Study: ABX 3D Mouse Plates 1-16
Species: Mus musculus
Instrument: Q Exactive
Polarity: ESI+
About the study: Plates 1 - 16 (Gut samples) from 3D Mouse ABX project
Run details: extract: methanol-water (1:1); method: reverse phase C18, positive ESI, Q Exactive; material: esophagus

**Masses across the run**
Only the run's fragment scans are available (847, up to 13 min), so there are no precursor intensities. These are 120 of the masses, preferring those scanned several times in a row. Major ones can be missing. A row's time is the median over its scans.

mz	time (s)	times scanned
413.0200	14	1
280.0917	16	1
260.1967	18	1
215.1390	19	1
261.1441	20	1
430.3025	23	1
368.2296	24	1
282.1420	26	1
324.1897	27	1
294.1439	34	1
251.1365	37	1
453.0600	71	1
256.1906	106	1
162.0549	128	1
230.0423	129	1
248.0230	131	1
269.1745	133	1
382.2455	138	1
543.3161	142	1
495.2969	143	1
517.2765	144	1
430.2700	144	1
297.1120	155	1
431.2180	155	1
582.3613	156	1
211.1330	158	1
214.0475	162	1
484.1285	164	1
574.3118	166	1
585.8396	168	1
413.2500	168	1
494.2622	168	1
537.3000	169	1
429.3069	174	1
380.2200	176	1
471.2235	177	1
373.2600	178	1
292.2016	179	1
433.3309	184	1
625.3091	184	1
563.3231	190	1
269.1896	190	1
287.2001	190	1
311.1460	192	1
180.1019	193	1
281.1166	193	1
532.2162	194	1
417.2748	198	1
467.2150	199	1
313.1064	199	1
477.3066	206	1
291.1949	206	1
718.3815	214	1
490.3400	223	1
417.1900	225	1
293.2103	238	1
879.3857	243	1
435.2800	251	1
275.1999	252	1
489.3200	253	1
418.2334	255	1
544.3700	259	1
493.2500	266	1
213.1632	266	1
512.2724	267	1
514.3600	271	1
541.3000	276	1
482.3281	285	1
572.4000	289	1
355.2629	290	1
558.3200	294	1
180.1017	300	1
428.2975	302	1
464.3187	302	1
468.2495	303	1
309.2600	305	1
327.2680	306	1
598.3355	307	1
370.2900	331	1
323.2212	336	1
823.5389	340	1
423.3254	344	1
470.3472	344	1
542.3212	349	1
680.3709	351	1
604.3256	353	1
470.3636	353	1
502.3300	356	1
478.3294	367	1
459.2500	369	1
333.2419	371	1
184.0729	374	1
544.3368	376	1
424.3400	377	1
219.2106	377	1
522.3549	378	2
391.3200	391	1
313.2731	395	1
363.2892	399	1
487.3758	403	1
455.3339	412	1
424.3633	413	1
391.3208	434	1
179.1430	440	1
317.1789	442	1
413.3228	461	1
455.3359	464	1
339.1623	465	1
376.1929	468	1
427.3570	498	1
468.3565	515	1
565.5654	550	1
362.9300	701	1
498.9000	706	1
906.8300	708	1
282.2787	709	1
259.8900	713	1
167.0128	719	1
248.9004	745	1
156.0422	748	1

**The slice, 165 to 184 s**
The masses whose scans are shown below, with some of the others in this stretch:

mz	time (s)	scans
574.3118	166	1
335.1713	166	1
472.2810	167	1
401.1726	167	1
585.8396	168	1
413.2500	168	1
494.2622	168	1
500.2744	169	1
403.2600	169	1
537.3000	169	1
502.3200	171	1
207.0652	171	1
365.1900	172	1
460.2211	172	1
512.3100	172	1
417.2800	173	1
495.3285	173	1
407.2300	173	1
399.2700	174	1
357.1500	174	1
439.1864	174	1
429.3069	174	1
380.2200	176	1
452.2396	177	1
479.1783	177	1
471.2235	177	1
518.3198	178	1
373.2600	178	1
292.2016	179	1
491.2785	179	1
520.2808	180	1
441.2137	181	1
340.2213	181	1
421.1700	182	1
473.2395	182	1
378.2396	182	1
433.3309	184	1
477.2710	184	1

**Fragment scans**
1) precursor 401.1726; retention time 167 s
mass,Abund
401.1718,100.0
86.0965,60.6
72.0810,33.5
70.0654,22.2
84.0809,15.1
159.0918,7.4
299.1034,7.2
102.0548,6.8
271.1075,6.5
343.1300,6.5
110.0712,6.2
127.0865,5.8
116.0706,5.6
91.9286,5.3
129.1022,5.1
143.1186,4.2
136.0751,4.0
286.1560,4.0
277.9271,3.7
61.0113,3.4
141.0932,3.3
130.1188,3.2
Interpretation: Fragments with one fitting formula: 159.0918 C10H11N2+, 86.0965 C5H12N+, 84.0809 C5H10N+, 72.0810 C4H10N+, 70.0654 C4H8N+. Possible markers: 86.0965 (leucine or isoleucine immonium), 84.0809 (lysine or pipecolate immonium), 70.0654 (proline immonium). No formula scored well. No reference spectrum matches.

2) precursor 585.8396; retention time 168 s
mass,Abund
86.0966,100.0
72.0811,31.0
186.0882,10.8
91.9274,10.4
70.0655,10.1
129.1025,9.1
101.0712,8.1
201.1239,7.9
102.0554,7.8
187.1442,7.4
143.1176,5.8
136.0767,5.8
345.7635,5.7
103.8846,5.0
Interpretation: Fragments with one fitting formula: 129.1025 C6H13N2O+, 101.0712 C4H9N2O+, 86.0966 C5H12N+, 72.0811 C4H10N+, 70.0655 C4H8N+. Possible markers: 86.0966 (leucine or isoleucine immonium). No formula scored well. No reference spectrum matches.

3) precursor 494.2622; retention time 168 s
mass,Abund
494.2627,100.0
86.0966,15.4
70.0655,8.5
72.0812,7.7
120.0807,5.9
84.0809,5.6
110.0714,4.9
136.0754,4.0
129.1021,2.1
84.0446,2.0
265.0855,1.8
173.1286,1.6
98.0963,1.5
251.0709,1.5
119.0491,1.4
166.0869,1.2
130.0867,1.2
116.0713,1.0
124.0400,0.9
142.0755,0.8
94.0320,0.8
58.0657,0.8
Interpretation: C26H37N3NaO5+; most likely C26H37N3O5 as [M+Na]+. No structure assigned. (p = 0.88) Likely class: Phenols. This ion alone may not settle the call.

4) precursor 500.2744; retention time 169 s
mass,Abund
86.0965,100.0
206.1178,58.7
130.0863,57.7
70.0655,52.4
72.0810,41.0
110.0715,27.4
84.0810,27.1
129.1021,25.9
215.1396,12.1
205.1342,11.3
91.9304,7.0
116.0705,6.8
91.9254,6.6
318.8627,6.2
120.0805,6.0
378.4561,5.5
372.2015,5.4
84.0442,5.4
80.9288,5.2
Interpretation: C27H38N3O6+; most likely C27H37N3O6 as [M+H]+. No structure assigned. This scan alone may not settle the call. (p = 0.72).
Structure candidates for C27H37N3O6 [M+H]+, most likely first: O=C(CO)NCCCCN(CCCNC(=O)CCc1ccc(O)cc1)C(=O)CCc1ccc(O)cc1 (in silico) (0.11); something else (0.89)

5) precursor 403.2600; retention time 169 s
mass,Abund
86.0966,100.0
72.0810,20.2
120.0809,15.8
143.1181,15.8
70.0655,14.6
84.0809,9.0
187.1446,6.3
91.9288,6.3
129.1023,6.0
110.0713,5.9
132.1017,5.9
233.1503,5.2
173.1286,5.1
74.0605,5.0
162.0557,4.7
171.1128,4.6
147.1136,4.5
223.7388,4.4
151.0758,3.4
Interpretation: Fragments with one fitting formula: 143.1181 C7H15N2O+, 120.0809 C8H10N+, 86.0966 C5H12N+, 72.0810 C4H10N+, 70.0655 C4H8N+. Possible markers: 120.0809 (phenylalanine immonium), 86.0966 (leucine or isoleucine immonium). Candidate ion formulas, none certain: C23H35N2O4+, score 0.26. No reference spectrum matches.

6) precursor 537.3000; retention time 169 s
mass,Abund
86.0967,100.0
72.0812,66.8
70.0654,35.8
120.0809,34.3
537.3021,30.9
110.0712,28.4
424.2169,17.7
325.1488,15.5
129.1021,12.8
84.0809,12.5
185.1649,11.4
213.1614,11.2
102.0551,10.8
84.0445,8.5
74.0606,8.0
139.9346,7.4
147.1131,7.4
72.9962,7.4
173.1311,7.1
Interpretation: Fragments with one fitting formula: 120.0809 C8H10N+, 110.0712 C5H8N3+, 86.0967 C5H12N+, 72.0812 C4H10N+, 70.0654 C4H8N+. Possible markers: 120.0809 (phenylalanine immonium), 110.0712 (histidine immonium), 86.0967 (leucine or isoleucine immonium). No formula scored well. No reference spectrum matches.

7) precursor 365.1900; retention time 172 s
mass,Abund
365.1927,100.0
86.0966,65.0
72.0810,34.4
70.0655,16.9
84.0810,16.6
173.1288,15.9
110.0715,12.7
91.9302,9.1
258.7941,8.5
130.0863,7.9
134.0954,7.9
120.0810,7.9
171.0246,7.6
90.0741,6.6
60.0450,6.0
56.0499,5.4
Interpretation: Fragments with one fitting formula: 173.1288 C8H17N2O2+, 86.0966 C5H12N+, 84.0810 C5H10N+, 72.0810 C4H10N+, 70.0655 C4H8N+. Possible markers: 86.0966 (leucine or isoleucine immonium), 84.0810 (lysine or pipecolate immonium), 70.0655 (proline immonium). No formula scored well. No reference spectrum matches.

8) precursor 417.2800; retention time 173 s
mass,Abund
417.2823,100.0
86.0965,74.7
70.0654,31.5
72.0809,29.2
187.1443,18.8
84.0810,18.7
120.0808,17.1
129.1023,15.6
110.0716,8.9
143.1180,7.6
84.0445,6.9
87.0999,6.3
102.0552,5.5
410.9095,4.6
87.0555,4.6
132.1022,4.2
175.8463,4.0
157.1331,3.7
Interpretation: Fragments with one fitting formula: 120.0808 C8H10N+, 86.0965 C5H12N+, 84.0810 C5H10N+, 72.0809 C4H10N+, 70.0654 C4H8N+. Possible markers: 120.0808 (phenylalanine immonium), 86.0965 (leucine or isoleucine immonium), 84.0810 (lysine or pipecolate immonium). No formula scored well. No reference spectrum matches.

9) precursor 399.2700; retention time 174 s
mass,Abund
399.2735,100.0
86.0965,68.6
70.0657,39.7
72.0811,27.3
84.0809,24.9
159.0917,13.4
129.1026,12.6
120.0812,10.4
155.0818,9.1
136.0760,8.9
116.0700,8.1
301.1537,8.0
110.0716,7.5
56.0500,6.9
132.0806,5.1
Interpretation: Fragments with one fitting formula: 159.0917 C10H11N2+, 86.0965 C5H12N+, 84.0809 C5H10N+, 72.0811 C4H10N+, 70.0657 C4H8N+. Possible markers: 159.0917 (tryptophan immonium), 86.0965 (leucine or isoleucine immonium), 84.0809 (lysine or pipecolate immonium). Candidate ion formulas, none certain: C17H39N2O8+, score 0.19. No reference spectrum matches.

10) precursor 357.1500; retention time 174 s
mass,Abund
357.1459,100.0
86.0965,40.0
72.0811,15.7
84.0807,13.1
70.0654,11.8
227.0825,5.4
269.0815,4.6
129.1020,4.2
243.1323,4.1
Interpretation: Fragments with one fitting formula: 129.1020 C6H13N2O+, 86.0965 C5H12N+, 84.0807 C5H10N+, 72.0811 C4H10N+, 70.0654 C4H8N+. Possible markers: 86.0965 (leucine or isoleucine immonium), 84.0807 (lysine or pipecolate immonium), 70.0654 (proline immonium). No formula scored well. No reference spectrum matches.

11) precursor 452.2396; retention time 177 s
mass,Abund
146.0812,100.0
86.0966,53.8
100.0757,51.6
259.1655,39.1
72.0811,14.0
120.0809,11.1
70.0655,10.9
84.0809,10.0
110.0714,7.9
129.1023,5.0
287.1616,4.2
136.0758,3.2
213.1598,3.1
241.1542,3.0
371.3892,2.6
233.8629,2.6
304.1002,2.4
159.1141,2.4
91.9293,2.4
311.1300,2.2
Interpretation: Peaks explained: 259.1655 C12H23N2O4+, 146.0812 C6H12NO3+, 100.0757 C5H10NO+, 86.0966 C5H12N+. C22H34N3O7+; most likely C22H33N3O7 as [M+H]+. No structure assigned. (p = 0.88)

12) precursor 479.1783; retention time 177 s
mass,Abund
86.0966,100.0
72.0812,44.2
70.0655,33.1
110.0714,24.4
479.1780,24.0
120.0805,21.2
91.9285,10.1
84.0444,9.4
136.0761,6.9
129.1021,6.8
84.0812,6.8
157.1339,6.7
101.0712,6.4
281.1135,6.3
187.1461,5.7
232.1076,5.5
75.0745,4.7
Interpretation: Fragments with one fitting formula: 120.0805 C8H10N+, 110.0714 C5H8N3+, 86.0966 C5H12N+, 72.0812 C4H10N+, 70.0655 C4H8N+. Possible markers: 120.0805 (phenylalanine immonium), 110.0714 (histidine immonium), 86.0966 (leucine or isoleucine immonium). Candidate ion formulas, none certain: C24H28N2NaO7+, score 0.27. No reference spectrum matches.

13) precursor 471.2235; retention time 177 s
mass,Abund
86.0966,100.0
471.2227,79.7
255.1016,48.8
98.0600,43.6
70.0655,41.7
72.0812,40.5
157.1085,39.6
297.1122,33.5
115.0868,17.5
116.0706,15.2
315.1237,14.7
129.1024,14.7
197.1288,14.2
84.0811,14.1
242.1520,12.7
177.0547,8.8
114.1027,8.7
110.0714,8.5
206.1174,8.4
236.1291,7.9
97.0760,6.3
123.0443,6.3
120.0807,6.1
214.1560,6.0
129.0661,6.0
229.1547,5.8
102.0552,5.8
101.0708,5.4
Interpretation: Fragments with one fitting formula: 157.1085 C6H13N4O+, 98.0600 C5H8NO+, 86.0966 C5H12N+, 72.0812 C4H10N+, 70.0655 C4H8N+. Possible markers: 86.0966 (leucine or isoleucine immonium), 70.0655 (proline immonium). Candidate ion formulas, none certain: C24H31N4O6+, score 0.22. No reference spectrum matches.

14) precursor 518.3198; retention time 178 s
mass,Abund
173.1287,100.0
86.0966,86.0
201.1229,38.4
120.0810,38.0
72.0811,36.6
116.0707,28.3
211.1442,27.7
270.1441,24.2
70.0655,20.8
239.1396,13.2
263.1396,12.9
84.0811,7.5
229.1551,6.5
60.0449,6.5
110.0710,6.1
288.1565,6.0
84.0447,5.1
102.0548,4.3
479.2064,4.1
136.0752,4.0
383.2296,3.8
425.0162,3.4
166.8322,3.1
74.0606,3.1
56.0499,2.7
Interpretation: Fragments with one fitting formula: 173.1287 C8H17N2O2+, 120.0810 C8H10N+, 116.0707 C5H10NO2+, 86.0966 C5H12N+, 72.0811 C4H10N+. Possible markers: 120.0810 (phenylalanine immonium), 86.0966 (leucine or isoleucine immonium). No formula scored well. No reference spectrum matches.

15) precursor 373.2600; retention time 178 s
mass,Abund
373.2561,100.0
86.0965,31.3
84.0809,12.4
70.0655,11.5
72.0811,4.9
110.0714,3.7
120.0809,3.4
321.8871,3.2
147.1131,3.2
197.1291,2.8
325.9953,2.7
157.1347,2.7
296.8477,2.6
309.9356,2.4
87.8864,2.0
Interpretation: Candidate ion formulas, none certain: C21H33N4O2+, score 0.55. If right, neutral C21H32N4O2, [M+H]+. Assuming C21H33N4O2+: assigned product ions: 86.0965 C5H12N+, 84.0809 C5H10N+. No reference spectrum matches.

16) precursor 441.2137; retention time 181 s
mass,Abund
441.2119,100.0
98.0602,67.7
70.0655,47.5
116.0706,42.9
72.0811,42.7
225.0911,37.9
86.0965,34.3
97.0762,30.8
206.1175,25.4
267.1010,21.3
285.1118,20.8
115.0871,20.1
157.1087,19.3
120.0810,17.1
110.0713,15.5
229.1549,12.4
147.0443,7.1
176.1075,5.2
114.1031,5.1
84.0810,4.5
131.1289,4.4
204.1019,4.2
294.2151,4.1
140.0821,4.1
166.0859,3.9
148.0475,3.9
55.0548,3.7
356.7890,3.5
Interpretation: Fragments: 116.0706 C5H10NO2+, 98.0602 C5H8NO+, 70.0655 C4H8N+. C23H29N4O5+; most likely C23H28N4O5 as [M+H]+. No structure assigned. (p = 0.74).
Structure candidates for C23H28N4O5 [M+H]+, most likely first: N=C(N)NCCCCNC(=O)C1c2cc(CCC(=O)O)ccc2OC1c1ccc(O)cc1 (in silico) (0.13); N=C(N)NCCCCNC(=O)C1C(c2ccc(O)cc2)C(C(=O)O)C1c1ccc(O)cc1 (in silico) (0.03); something else (0.84)

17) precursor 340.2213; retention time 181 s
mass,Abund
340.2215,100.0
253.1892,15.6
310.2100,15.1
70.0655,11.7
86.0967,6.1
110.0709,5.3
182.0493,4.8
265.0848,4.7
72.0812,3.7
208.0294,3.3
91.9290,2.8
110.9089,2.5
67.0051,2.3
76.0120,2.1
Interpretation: Fragments with one fitting formula: 110.0709 C5H8N3+, 86.0967 C5H12N+, 72.0812 C4H10N+, 70.0655 C4H8N+. Possible markers: 110.0709 (histidine immonium), 86.0967 (leucine or isoleucine immonium), 70.0655 (proline immonium). No formula scored well. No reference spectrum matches.

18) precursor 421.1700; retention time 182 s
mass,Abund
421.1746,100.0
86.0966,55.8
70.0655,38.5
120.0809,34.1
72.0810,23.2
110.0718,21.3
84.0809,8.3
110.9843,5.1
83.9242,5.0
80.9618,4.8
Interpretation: Fragments with one fitting formula: 120.0809 C8H10N+, 86.0966 C5H12N+, 84.0809 C5H10N+, 72.0810 C4H10N+, 70.0655 C4H8N+. Possible markers: 120.0809 (phenylalanine immonium), 86.0966 (leucine or isoleucine immonium), 70.0655 (proline immonium). No formula scored well. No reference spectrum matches.

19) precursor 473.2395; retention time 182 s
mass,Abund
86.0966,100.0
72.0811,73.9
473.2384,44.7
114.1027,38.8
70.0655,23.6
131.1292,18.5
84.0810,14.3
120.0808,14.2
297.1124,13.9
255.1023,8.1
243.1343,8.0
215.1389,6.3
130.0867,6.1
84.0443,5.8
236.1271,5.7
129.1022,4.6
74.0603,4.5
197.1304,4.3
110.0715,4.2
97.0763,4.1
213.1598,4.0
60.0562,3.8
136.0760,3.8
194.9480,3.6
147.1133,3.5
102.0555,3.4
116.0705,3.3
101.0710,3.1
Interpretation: Best ion formula, uncertain: C24H33N4O6+. This ion alone may not settle the call. (p = 0.65)

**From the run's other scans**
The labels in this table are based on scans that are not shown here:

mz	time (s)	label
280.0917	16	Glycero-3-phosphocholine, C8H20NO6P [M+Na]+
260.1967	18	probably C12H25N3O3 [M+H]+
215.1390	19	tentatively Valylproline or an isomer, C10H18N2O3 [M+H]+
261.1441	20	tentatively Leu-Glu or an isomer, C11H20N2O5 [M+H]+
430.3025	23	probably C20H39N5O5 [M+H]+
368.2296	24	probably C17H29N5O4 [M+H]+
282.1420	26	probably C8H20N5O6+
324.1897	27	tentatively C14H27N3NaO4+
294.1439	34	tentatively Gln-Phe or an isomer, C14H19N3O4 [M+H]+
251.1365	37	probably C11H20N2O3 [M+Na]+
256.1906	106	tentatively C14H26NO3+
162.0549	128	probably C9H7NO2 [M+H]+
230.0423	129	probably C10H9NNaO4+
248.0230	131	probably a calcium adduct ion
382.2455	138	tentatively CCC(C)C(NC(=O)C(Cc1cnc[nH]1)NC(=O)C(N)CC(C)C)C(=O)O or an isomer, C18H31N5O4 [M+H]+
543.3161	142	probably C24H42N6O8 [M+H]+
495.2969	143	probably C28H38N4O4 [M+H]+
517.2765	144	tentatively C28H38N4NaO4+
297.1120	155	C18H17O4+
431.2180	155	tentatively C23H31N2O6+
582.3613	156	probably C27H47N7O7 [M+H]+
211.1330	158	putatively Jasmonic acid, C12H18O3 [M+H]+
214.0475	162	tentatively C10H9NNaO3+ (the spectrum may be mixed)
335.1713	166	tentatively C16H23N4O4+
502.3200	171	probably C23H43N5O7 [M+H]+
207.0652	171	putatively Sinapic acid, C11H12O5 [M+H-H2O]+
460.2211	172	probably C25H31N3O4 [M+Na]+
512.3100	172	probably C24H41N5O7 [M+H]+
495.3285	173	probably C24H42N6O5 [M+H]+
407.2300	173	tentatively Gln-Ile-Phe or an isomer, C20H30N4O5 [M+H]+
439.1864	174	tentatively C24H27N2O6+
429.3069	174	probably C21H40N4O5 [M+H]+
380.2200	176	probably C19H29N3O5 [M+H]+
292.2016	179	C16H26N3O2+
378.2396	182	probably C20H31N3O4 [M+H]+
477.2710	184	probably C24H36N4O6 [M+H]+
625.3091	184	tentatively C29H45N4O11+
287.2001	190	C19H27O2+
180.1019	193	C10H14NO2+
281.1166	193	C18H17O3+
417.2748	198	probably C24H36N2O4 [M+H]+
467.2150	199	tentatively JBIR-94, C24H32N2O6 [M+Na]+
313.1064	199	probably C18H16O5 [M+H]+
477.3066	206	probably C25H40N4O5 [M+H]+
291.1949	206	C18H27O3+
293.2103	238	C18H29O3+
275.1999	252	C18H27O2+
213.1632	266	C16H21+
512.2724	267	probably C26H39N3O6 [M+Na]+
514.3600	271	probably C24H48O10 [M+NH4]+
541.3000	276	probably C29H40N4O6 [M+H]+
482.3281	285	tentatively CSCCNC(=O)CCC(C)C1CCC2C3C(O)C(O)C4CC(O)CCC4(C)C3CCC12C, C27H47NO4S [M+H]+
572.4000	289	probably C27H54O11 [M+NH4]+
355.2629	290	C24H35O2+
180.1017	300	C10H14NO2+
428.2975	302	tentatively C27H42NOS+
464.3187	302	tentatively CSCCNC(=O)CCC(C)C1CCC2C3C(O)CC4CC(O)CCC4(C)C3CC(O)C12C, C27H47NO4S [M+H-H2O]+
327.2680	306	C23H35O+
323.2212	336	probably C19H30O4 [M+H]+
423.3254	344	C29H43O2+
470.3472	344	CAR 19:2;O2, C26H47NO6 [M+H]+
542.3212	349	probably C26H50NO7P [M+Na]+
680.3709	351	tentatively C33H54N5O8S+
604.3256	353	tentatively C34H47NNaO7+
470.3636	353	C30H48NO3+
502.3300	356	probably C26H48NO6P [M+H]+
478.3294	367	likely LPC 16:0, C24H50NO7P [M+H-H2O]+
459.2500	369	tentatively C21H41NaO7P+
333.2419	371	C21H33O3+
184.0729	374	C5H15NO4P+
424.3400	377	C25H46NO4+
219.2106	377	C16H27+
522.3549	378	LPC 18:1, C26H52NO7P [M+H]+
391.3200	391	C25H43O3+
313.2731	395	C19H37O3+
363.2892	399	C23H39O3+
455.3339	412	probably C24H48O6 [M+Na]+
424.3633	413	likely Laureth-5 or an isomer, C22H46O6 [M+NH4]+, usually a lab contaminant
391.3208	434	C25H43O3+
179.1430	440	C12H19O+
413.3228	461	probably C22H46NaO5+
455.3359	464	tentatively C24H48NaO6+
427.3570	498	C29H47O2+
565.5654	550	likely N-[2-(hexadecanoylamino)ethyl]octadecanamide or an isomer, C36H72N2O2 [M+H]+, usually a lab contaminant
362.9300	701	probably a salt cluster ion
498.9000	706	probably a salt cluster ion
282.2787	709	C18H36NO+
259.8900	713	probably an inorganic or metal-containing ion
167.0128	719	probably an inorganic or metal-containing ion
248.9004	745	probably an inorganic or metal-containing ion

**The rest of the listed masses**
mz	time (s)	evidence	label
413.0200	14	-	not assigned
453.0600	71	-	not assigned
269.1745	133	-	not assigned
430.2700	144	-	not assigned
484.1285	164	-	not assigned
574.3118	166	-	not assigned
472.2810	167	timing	probably [M+H]+ of the molecule that gives 494.2622 (C26H37N3O5)
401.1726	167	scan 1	not assigned
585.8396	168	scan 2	not assigned
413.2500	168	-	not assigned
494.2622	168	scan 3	probably C26H37N3O5 [M+Na]+
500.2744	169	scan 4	probably C27H37N3O6 [M+H]+
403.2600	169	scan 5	not assigned
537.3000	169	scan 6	not assigned
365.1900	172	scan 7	not assigned
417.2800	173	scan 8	not assigned
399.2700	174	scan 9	not assigned
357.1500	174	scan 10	not assigned
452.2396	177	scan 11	probably C22H33N3O7 [M+H]+
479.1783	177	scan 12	not assigned
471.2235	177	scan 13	not assigned
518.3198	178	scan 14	not assigned
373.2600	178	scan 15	not assigned
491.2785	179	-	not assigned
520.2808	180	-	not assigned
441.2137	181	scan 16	probably C23H28N4O5 [M+H]+
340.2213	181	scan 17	not assigned
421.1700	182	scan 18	not assigned
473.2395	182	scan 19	tentatively C24H33N4O6+
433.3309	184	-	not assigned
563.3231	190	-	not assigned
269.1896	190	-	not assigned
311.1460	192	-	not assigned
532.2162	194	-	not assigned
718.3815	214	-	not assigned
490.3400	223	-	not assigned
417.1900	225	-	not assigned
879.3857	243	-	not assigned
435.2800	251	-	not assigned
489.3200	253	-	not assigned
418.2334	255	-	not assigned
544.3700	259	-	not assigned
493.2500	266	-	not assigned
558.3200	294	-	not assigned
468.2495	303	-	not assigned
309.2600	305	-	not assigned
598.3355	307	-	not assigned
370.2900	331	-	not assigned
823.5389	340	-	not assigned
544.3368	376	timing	probably [M+Na]+ of the molecule that gives 522.3549 (LPC 18:1)
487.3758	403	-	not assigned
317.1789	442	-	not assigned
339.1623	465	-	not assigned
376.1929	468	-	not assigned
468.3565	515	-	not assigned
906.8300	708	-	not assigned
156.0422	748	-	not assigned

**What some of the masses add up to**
- At 168 s, 2 masses probably come from one molecule, C26H37N3O5: 494.2622 [M+Na]+ and 472.2810 [M+H]+.
- At 378 s, 2 masses probably come from one molecule, LPC 18:1 (C26H52NO7P): 522.3549 [M+H]+ and 544.3368 [M+Na]+.